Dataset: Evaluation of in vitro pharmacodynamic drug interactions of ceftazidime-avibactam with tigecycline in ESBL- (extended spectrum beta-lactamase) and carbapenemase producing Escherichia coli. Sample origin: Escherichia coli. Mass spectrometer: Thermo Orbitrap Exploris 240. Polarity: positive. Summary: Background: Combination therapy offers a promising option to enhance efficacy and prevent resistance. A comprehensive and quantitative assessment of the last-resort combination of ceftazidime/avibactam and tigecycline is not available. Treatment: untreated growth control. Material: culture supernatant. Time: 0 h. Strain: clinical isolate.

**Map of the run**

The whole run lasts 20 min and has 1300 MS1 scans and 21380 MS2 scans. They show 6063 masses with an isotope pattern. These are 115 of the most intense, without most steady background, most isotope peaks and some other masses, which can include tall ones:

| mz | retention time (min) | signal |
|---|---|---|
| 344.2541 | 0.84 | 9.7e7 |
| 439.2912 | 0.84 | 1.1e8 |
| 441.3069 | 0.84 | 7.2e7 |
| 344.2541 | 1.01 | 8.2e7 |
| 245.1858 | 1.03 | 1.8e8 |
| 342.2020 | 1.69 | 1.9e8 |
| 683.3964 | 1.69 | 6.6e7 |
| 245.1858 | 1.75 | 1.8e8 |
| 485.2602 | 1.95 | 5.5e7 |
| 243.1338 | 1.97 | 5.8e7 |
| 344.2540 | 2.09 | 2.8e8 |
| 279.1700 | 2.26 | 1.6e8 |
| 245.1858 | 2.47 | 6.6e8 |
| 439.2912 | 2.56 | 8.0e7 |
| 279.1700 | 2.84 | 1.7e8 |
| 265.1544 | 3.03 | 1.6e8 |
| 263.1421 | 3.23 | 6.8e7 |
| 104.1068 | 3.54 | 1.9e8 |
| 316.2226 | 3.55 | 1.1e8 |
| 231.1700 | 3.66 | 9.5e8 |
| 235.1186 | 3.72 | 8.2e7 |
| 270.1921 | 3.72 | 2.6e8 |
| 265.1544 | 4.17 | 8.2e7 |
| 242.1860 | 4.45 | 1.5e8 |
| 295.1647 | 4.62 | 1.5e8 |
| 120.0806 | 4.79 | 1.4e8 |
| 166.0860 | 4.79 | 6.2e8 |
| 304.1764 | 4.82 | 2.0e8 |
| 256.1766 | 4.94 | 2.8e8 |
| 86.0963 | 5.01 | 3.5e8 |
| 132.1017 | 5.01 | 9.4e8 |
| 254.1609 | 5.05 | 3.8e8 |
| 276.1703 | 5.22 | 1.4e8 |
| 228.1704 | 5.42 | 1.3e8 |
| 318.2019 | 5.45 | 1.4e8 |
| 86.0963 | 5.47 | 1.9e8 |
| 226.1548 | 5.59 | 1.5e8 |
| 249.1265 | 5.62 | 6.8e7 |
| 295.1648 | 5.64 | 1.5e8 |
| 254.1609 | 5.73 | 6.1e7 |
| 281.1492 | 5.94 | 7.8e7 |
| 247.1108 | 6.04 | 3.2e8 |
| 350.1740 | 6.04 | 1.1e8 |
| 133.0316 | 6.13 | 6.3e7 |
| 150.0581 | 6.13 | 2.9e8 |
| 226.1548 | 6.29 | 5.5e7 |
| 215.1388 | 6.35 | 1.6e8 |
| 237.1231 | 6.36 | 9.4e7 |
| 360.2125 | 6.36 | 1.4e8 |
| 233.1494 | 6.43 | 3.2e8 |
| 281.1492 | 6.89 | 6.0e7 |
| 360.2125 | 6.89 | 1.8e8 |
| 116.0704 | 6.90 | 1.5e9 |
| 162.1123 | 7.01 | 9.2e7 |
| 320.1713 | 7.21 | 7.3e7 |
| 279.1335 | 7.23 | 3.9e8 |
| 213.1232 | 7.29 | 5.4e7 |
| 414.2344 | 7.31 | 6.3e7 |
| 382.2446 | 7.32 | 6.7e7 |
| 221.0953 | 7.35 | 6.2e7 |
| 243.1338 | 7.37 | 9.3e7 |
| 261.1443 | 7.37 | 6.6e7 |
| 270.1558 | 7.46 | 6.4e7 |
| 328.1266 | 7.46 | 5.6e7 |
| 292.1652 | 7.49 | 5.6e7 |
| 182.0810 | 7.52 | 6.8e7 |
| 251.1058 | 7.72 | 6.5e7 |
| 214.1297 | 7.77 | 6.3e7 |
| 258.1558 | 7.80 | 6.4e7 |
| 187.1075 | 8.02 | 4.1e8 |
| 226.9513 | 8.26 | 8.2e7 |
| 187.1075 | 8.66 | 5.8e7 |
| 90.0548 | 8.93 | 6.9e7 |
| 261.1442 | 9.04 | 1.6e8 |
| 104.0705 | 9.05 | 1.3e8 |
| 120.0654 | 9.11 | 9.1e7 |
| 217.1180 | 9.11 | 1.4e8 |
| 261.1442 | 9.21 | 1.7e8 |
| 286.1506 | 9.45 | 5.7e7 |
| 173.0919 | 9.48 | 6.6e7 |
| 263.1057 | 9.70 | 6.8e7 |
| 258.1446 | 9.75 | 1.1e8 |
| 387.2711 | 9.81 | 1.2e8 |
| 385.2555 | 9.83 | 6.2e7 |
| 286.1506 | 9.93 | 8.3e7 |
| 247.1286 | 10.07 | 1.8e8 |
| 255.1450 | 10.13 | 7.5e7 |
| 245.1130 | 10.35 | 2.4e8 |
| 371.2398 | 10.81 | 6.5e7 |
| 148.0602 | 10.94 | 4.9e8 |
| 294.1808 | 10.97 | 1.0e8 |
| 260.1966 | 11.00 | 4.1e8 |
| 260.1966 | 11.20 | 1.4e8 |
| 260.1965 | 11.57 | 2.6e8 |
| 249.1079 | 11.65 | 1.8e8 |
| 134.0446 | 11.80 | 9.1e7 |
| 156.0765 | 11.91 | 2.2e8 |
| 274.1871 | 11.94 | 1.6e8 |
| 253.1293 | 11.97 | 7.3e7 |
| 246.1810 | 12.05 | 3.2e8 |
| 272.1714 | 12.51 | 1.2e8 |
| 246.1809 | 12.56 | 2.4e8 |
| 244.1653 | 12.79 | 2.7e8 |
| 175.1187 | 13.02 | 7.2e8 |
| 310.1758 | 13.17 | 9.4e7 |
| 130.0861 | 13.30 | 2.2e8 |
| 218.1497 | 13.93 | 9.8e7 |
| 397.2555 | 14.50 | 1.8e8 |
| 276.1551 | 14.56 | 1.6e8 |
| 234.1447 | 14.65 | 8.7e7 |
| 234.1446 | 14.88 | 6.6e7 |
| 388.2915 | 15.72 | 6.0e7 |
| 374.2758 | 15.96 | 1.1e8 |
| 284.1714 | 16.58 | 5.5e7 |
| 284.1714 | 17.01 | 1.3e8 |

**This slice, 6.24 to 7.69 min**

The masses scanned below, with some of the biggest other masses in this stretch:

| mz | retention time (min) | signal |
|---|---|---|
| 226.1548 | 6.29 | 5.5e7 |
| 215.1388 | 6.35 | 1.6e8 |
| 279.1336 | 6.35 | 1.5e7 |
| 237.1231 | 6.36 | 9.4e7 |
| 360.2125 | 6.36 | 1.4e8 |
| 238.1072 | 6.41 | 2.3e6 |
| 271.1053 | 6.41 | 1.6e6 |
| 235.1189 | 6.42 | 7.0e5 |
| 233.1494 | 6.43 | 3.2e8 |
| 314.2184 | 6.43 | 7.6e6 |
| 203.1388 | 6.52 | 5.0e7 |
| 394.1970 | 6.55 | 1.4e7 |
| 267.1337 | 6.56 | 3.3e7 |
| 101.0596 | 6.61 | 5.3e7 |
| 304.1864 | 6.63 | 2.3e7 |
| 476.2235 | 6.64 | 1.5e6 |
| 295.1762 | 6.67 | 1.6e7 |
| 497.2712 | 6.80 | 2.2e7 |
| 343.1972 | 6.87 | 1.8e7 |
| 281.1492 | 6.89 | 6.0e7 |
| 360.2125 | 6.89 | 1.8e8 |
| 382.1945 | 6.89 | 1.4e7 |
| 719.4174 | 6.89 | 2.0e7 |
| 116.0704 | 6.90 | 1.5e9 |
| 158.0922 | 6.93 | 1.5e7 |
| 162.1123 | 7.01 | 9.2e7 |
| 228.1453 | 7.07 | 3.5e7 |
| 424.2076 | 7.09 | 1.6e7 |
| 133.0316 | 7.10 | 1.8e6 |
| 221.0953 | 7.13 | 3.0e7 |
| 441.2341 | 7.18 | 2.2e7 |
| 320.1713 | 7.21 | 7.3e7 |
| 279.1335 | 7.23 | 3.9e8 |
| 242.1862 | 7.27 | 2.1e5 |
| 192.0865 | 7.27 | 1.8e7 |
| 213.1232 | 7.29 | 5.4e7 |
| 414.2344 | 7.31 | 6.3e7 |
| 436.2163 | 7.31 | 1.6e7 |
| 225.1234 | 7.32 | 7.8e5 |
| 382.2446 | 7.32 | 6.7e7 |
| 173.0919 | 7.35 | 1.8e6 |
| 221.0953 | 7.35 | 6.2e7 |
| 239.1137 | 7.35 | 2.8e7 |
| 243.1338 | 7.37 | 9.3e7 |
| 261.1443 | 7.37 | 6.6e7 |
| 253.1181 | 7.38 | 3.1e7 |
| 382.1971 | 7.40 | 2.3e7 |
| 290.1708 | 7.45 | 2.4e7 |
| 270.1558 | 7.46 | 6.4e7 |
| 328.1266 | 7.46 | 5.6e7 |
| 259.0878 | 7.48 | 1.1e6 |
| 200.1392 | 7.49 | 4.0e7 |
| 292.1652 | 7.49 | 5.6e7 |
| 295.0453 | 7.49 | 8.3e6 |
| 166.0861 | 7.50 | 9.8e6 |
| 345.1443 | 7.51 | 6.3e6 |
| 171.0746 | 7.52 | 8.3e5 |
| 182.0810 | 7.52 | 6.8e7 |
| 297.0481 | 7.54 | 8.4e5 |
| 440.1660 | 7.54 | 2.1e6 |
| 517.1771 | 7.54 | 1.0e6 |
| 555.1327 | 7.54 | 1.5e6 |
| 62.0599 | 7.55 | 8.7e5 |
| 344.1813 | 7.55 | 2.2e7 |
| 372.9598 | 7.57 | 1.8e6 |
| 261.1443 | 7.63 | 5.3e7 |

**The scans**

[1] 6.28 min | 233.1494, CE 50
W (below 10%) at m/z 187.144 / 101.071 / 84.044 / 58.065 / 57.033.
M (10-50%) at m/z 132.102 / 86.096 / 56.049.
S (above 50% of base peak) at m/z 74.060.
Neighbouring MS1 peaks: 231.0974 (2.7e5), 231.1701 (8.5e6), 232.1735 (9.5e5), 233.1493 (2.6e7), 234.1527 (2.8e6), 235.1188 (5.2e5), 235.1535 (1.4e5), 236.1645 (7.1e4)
C10H21N2O4+; most likely C10H20N2O4 as [M+H]+. No structure assigned. (p = 0.99). Class: Carboxylic acids and derivatives.
Peak assignments: 56.049 C3H6N+ | 57.033 C3H5O+ | 58.065 C3H8N+ | 74.060 C3H8NO+ | 86.096 C5H12N+ | 132.102 C6H14NO2+ | 187.144 C9H19N2O2+

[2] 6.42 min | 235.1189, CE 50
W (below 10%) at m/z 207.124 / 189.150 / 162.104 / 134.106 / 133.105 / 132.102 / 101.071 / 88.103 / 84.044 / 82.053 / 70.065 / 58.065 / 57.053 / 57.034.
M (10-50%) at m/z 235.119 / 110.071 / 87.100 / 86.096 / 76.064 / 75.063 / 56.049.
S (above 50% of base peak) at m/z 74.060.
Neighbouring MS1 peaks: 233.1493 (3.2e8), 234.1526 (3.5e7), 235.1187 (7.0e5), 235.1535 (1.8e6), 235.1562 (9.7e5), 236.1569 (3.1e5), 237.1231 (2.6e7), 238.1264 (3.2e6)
Tentatively Cyclo(his-pro), O=C1C(Cc2cnc[nH]2)N=C(O)C2CCCN12 (C11H14N4O2, [M+H]+). (p = 0.64) Class: Carboxylic acids and derivatives. The spectrum may be mixed.
Peak assignments: 56.049 C3H6N+ | 57.034 C3H5O+ | 58.065 C3H8N+ | 70.065 C4H8N+ | 74.060 C3H8NO+ | 86.096 C5H12N+ | 110.071 C5H8N3+ | 235.119 precursor
Possible structures for C11H14N4O2 [M+H]+ (probability): Cyclo(his-pro), O=C1C(Cc2cnc[nH]2)N=C(O)C2CCCN12 (0.64) | something else (0.36)

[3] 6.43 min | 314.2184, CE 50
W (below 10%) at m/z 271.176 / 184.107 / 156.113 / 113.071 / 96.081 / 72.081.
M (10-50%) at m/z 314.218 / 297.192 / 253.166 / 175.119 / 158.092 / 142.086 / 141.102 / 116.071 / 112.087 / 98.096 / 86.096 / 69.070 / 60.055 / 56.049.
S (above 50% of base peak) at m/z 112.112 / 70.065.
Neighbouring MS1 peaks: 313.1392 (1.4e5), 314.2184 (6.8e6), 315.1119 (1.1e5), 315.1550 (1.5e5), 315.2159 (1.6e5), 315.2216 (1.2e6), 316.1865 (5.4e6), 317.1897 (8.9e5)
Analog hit: isoleucylarginine | CCC(C)C(N)C(=O)NC(CCCN=C(N)N)C(=O)O | [M+H]+ | delta +26.0157 | +C2H2. 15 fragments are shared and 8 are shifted. Formula C14H27N5O3, [M+H]+. The scaffold is a hypothesis.
Peak assignments: 69.070 C5H9+ | 70.065 C4H8N+ | 72.081 C4H10N+ | 86.096 C5H12N+ | 96.081 C6H10N+ | 98.096 C6H12N+ | 112.087 C5H10N3+ | 112.112 C7H14N+ | 113.071 C5H9N2O+ | 116.071 C5H10NO2+ | 141.102 C7H13N2O+ | 142.086 C7H12NO2+ | 156.113 C7H14N3O+ | 158.092 C6H12N3O2+ | 175.119 C6H15N4O2+ | 184.107 C8H14N3O2+ | 253.166 C12H21N4O2+ | 271.176 C12H23N4O3+ | 314.218 precursor

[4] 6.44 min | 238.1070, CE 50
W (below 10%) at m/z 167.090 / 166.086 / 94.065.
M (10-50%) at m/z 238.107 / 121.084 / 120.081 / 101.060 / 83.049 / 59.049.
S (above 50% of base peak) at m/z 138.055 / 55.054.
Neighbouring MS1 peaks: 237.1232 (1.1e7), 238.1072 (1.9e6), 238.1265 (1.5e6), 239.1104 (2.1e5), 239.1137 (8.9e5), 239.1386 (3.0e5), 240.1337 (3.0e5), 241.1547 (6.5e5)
Ion formula C12H16NO4+; adduct and structure open. (p = 1.00).
Peak assignments: 55.054 C4H7+ | 59.049 C3H7O+ | 83.049 C5H7O+ | 94.065 C6H8N+ | 101.060 C5H9O2+ | 120.081 C8H10N+ | 138.055 C7H8NO2+ | 238.107 precursor

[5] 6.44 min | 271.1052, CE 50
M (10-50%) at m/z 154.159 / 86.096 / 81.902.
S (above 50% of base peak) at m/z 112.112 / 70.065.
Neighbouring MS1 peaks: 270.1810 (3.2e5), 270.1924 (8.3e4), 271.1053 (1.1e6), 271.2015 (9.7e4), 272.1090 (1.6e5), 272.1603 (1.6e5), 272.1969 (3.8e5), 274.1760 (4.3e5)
Appears at about the same time as scan 1, and together they fit one molecule, C10H20N2O4, as [M+H]+ there and [M+K]+ here. That would make the ion C10H20KN2O4+.
Peak assignments: 70.065 C4H8N+ | 86.096 C5H12N+ | 112.112 C7H14N+

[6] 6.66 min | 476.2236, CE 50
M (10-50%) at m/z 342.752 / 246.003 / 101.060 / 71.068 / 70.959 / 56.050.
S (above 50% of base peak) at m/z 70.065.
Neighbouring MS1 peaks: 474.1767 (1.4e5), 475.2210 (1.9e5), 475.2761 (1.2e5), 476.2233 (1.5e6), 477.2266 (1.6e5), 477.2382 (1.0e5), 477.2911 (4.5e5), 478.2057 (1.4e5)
Ion formula probably C20H35N4O7S+. The selected precursor is its M+1 isotope peak. (p = 0.72)

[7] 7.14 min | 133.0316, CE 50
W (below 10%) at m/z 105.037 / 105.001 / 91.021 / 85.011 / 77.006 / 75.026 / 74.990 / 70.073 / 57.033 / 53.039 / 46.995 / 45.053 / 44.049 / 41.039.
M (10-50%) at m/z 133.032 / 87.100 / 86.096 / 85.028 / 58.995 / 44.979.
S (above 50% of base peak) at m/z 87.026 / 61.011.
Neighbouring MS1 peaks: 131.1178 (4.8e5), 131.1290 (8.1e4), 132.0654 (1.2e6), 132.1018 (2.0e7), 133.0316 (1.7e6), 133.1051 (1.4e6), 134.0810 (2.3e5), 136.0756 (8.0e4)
Losses from the precursor: CH2O2 to 87.026, CH4S to 85.028. Fragments with one fitting formula: 85.028 C4H5O2+, 57.033 C3H5O+, 53.039 C4H5+.

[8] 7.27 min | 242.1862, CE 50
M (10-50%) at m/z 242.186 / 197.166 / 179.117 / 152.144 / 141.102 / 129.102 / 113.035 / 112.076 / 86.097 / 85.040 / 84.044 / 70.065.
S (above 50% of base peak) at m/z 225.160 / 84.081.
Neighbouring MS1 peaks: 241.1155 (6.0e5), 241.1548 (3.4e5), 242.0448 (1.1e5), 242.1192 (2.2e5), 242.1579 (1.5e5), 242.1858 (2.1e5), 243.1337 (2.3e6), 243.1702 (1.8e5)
C12H24N3O2+; most likely C12H23N3O2 as [M+H]+. No structure assigned. (p = 0.72) The spectrum may be mixed.
Peak assignments: 70.065 C4H8N+ | 84.044 C4H6NO+ | 84.081 C5H10N+ | 85.040 C3H5N2O+ | 86.097 C5H12N+ | 112.076 C6H10NO+ | 113.035 C4H5N2O2+ | 129.102 C6H13N2O+ | 141.102 C7H13N2O+ | 152.144 C10H18N+ | 179.117 C10H15N2O+ | 225.160 C12H21N2O2+ | 242.186 precursor
Possible structures for C12H23N3O2 [M+H]+ (probability): 3-(4-aminobutyl)-6-(2-methylpropyl)piperazine-2,5-dione, CC(C)CC1NC(=O)C(CCCCN)NC1=O (0.34) | 3-(4-aminobutyl)-6-[(2S)-butan-2-yl]piperazine-2,5-dione, CCC(C)C1NC(=O)C(CCCCN)NC1=O (in silico) (0.12) | something else (0.54)

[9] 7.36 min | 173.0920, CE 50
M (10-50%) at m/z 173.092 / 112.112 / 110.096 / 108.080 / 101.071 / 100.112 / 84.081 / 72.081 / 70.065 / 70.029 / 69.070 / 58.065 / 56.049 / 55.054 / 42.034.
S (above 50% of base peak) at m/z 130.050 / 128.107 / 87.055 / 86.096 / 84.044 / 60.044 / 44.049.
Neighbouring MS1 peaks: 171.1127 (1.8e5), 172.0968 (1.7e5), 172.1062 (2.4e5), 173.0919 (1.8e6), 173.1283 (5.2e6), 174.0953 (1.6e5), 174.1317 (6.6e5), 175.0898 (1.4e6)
Ion formula C7H13N2O3+; adduct and structure open. (p = 0.98) The spectrum may be mixed.
Peak assignments: 42.034 C2H4N+ | 44.049 C2H6N+ | 55.054 C4H7+ | 56.049 C3H6N+ | 58.065 C3H8N+ | 60.044 C2H6NO+ | 69.070 C5H9+ | 70.029 C3H4NO+ | 70.065 C4H8N+ | 72.081 C4H10N+ | 84.044 C4H6NO+ | 84.081 C5H10N+ | 86.096 C5H12N+ | 87.055 C3H7N2O+ | 101.071 C4H9N2O+ | 130.050 C5H8NO3+ | 173.092 precursor

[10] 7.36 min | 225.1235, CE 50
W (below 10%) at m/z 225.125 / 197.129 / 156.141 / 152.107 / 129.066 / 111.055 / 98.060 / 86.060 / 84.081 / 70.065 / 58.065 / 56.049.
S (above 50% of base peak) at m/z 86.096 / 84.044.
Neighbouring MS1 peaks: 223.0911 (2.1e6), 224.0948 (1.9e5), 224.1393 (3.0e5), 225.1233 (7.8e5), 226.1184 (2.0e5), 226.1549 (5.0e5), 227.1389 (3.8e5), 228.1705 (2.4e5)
Ion formula C11H17N2O3+; adduct and structure open. (p = 1.00).
Peak assignments: 56.049 C3H6N+ | 70.065 C4H8N+ | 84.044 C4H6NO+ | 86.096 C5H12N+ | 98.060 C5H8NO+ | 111.055 C5H7N2O+ | 129.066 C5H9N2O2+ | 197.129 C10H17N2O2+ | 225.125 precursor

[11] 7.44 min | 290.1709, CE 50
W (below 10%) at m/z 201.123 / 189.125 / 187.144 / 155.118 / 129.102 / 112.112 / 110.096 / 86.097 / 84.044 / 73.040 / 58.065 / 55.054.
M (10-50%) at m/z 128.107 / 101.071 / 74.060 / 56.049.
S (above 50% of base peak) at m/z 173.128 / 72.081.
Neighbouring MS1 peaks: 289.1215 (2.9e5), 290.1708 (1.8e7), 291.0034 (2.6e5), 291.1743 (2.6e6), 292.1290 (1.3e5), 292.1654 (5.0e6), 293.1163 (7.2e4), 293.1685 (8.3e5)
Tentatively Thr-Val-Ala, CC(NC(=O)C(NC(=O)C(N)C(C)O)C(C)C)C(=O)O or a related isomer (C12H23N3O5, [M+H]+). (p = 0.61).
Peak assignments: 55.054 C4H7+ | 56.049 C3H6N+ | 58.065 C3H8N+ | 72.081 C4H10N+ | 74.060 C3H8NO+ | 84.044 C4H6NO+ | 101.071 C4H9N2O+ | 110.096 C7H12N+ | 128.107 C7H14NO+ | 129.102 C6H13N2O+ | 173.128 C8H17N2O2+ | 201.123 C9H17N2O3+

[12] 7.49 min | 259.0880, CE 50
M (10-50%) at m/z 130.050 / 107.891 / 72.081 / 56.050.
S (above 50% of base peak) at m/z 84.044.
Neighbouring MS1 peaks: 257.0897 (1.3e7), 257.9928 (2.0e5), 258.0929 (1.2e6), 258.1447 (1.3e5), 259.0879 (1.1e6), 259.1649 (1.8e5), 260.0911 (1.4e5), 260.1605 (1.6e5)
Fragments with one fitting formula: 130.050 C5H8NO3+, 72.081 C4H10N+, 56.050 C3H6N+.

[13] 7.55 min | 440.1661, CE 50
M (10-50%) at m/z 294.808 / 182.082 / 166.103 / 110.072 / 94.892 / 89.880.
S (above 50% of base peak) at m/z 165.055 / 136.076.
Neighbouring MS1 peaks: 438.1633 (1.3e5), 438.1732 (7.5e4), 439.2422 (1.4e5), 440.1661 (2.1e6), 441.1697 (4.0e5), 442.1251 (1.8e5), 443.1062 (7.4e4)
Ion formula probably C19H26N3O9+. (p = 0.57).
Peak assignments: 110.072 C5H8N3+ | 136.076 C8H10NO+ | 165.055 C9H9O3+
Possible structures for C19H25N3O9 [M+H]+ (probability): Glu-Glu-Tyr, NC(CCC(=O)O)C(=O)NC(CCC(=O)O)C(=O)NC(Cc1ccc(O)cc1)C(=O)O (0.08) | NC(CCC(=O)NC(CCC(=O)O)C(=O)NC(Cc1ccc(O)cc1)C(=O)O)C(=O)O (in silico) (0.06) | something else (0.86)

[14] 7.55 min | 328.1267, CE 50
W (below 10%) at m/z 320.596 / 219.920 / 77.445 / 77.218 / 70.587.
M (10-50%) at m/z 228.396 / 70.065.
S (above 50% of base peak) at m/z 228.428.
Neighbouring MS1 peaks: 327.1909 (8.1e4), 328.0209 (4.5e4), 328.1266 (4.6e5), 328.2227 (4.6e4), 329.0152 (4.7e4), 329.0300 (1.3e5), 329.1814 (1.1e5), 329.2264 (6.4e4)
Elutes with scan 11, and the two masses fit one molecule, C12H23N3O5, as [M+H]+ there and [M+K]+ here. So this ion is probably C12H23KN3O5+.

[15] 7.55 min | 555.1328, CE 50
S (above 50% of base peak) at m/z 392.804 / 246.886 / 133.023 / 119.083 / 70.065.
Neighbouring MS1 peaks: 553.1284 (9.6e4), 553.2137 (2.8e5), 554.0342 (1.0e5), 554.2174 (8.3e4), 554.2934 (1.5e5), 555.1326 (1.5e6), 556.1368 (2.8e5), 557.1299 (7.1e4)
Ion formula probably C20H28KN4O12+. This ion alone may not settle the call. Much of the strong signal is not assigned to this ion.

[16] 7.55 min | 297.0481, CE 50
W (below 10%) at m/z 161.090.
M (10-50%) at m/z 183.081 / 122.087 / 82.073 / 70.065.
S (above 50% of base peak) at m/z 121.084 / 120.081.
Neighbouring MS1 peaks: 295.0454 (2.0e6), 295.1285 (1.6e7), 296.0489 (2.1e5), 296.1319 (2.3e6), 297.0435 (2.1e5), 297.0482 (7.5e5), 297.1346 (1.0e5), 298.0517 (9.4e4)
Ion formula C10H14KN2O6+; adduct and structure open. This ion alone may not settle the call.

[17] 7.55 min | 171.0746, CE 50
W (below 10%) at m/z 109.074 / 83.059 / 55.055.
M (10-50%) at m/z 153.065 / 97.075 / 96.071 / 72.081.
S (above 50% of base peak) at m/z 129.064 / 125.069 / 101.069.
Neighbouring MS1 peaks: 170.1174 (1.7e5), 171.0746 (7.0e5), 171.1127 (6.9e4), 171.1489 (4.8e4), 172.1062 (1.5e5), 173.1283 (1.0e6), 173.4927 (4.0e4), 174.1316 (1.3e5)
Losses from the precursor: H2O to 153.065, C2H2O to 129.064, CH2O2 to 125.069, C2H2O3 to 97.075. Fragments with one fitting formula: 72.081 C4H10N+.

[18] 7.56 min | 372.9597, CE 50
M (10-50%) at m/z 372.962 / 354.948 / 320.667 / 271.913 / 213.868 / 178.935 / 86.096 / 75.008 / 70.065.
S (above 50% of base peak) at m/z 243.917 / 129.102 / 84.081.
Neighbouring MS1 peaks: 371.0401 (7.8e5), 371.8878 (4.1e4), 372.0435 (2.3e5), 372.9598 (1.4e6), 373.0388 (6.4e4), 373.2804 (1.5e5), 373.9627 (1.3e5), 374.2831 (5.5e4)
Losses from the precursor: H2O to 354.948, C5H7NO3 to 243.917. Fragments with one fitting formula: 129.102 C6H13N2O+, 86.096 C5H12N+, 84.081 C5H10N+, 70.065 C4H8N+. Commonly read as 86.096 (leucine or isoleucine immonium), 84.081 (lysine or pipecolate immonium), 70.065 (proline immonium), though other structures fit.

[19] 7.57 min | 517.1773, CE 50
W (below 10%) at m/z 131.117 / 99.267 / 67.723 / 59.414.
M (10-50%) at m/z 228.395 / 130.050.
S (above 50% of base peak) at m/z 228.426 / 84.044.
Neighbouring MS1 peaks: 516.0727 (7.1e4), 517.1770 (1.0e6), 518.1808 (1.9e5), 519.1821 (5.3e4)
Ion formula probably C20H29N4O12+. A better scan would help confirm this. Much of the strong signal is not assigned to this ion.

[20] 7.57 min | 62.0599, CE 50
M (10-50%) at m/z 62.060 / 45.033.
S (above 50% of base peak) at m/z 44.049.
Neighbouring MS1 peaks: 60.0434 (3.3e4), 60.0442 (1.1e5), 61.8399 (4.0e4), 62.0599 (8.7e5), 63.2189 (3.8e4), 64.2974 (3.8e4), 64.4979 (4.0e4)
[M+H]+ of C2H7NO: Ethanolamine, NCCO. (p = 0.94).
Peak assignments: 44.049 C2H6N+ | 45.033 C2H5O+ | 62.060 precursor
Possible structures for C2H7NO [M+H]+ (probability): Ethanolamine, NCCO (0.94) | something else (0.06)

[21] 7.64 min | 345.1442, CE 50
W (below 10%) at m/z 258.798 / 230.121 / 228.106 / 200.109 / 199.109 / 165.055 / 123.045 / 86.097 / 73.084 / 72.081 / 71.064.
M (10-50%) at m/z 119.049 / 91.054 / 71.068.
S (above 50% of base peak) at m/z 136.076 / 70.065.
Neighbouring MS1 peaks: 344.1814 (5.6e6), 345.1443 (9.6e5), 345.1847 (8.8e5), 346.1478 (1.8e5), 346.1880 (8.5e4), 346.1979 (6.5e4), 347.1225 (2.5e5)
Likely Tyr-Tyr, NC(Cc1ccc(O)cc1)C(=O)NC(Cc1ccc(O)cc1)C(=O)O or a close isomer (C18H20N2O5, [M+H]+). (p = 0.83).
Peak assignments: 70.065 C4H8N+ | 72.081 C4H10N+ | 91.054 C7H7+ | 119.049 C8H7O+ | 136.076 C8H10NO+ | 165.055 C9H9O3+

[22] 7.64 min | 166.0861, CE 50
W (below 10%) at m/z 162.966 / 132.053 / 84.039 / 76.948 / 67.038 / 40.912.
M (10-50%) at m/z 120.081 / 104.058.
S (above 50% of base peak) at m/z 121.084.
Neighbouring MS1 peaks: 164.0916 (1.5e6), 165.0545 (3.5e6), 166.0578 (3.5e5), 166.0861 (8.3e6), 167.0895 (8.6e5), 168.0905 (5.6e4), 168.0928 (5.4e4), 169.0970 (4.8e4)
Ion formula C9H12NO2+; adduct and structure open. Much of the strong signal is not assigned to this ion.

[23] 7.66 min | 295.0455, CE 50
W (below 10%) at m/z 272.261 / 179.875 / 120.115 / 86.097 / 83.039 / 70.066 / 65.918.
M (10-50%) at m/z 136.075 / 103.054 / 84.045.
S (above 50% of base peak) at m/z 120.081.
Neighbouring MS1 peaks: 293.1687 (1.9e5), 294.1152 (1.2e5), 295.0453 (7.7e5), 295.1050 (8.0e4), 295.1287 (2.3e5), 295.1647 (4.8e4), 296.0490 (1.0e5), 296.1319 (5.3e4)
Fragments with one fitting formula: 103.054 C8H7+, 86.097 C5H12N+, 84.045 C4H6NO+.

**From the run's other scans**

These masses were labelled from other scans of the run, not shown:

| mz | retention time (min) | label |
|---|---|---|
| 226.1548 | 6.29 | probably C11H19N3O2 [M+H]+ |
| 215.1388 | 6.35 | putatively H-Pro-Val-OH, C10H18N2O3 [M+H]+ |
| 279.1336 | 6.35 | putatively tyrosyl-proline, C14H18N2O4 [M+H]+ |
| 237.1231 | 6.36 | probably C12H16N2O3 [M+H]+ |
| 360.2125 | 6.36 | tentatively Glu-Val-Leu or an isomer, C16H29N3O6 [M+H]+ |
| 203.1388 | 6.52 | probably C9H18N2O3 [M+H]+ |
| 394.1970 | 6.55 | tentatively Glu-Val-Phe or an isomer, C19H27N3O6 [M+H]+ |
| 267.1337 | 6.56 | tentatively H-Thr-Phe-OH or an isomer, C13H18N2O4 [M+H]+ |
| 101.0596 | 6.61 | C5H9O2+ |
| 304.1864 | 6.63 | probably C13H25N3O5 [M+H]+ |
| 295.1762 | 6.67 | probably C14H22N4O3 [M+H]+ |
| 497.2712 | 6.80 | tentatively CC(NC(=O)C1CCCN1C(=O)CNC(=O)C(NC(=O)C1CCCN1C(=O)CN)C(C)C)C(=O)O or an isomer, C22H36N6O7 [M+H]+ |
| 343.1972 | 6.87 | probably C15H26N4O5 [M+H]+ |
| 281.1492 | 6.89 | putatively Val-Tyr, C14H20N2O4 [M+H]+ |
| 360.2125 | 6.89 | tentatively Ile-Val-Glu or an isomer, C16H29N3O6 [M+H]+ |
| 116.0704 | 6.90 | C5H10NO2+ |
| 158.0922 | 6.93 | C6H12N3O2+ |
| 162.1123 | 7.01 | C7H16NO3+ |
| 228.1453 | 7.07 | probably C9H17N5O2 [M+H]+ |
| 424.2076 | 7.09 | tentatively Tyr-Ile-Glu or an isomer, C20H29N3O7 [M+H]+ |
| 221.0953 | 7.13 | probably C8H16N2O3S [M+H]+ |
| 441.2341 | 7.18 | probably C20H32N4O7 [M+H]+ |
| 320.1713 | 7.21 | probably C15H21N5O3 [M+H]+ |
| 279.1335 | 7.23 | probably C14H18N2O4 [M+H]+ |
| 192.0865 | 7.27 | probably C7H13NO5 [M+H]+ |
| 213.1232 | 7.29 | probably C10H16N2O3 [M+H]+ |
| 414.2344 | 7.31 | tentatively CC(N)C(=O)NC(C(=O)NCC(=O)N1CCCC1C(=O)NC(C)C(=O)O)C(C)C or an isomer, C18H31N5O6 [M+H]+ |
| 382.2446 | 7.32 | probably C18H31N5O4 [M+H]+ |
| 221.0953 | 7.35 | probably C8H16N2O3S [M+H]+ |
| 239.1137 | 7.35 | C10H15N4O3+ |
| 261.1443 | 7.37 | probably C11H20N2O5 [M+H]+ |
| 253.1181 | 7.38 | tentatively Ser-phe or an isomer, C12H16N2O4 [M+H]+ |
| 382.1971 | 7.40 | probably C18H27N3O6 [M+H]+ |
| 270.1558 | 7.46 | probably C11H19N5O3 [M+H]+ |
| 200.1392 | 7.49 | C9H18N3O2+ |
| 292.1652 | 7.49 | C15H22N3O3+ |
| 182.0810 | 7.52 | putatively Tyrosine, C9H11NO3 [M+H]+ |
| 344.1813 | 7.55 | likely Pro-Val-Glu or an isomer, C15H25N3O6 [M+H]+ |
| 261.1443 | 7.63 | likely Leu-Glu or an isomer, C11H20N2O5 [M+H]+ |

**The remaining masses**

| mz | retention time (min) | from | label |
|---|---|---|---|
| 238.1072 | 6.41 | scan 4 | C12H16NO4+ |
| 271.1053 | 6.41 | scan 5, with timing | probably [M+K]+ of the molecule that gives 233.1494 (C10H20N2O4) |
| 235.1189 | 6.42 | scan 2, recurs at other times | tentatively Cyclo(his-pro), C11H14N4O2 [M+H]+ (the spectrum may be mixed) (perhaps background, or a peak's tail) |
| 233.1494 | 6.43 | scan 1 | probably C10H20N2O4 [M+H]+ |
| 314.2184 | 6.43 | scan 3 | probably C14H27N5O3 [M+H]+ |
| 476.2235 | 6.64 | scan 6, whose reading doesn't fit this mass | unassigned |
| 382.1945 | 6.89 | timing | probably [M+Na]+ of the molecule that gives 360.2125 (tentatively Ile-Val-Glu or an isomer) |
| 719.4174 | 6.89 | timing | probably [2M+H]+ of the molecule that gives 360.2125 (tentatively Ile-Val-Glu or an isomer) |
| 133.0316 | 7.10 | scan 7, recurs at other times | unassigned (perhaps background, or a peak's tail) |
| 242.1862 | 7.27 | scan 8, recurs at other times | probably C12H23N3O2 [M+H]+ (the spectrum may be mixed) (perhaps background, or a peak's tail) |
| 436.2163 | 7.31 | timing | probably [M+Na]+ of the molecule that gives 414.2344 (C18H31N5O6) |
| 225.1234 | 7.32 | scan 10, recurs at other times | C11H17N2O3+ (perhaps background, or a peak's tail) |
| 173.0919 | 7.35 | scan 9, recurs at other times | C7H13N2O3+ (the spectrum may be mixed) (perhaps background, or a peak's tail) |
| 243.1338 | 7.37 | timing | probably [M+H-H2O]+ of the molecule that gives 261.1443 (C11H20N2O5) |
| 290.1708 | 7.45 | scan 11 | tentatively Thr-Val-Ala or an isomer, C12H23N3O5 [M+H]+ |
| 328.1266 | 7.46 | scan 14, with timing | probably [M+K]+ of the molecule that gives 290.1708 (tentatively Thr-Val-Ala or an isomer) |
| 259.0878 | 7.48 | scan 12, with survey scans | probably an isotope peak of 257.0897 |
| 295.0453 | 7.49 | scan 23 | unassigned |
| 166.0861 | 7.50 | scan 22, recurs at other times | probably C9H12NO2+ (the spectrum may be mixed) (perhaps background, or a peak's tail) |
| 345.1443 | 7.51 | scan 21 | likely Tyr-Tyr or an isomer, C18H20N2O5 [M+H]+ |
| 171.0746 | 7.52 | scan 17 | unassigned |
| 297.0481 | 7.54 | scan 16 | probably C10H14KN2O6+ |
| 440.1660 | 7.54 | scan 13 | tentatively C19H26N3O9+ |
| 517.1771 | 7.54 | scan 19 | tentatively C20H29N4O12+ (the spectrum may be mixed) |
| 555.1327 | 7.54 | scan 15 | tentatively C20H28KN4O12+ (the spectrum may be mixed) |
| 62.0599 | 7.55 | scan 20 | Ethanolamine, C2H7NO [M+H]+ |
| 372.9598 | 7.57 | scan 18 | unassigned |

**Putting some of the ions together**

- At 6.43 min, 2 masses probably come from one molecule, C10H20N2O4: 233.1494 [M+H]+ and 271.1053 [M+K]+.
- At 6.89 min, 3 masses probably come from one molecule, tentatively Ile-Val-Glu or an isomer (C16H29N3O6): 360.2125 [M+H]+, 382.1945 [M+Na]+ and 719.4174 [2M+H]+.
- At 7.31 min, 2 masses probably come from one molecule, tentatively CC(N)C(=O)NC(C(=O)NCC(=O)N1CCCC1C(=O)NC(C)C(=O)O)C(C)C or an isomer (C18H31N5O6): 414.2344 [M+H]+ and 436.2163 [M+Na]+.
- At 7.37 min, 2 masses probably come from one molecule, C11H20N2O5: 261.1443 [M+H]+ and 243.1338 [M+H-H2O]+.
- At 7.45 min, 2 masses probably come from one molecule, tentatively Thr-Val-Ala or an isomer (C12H23N3O5): 290.1708 [M+H]+ and 328.1266 [M+K]+.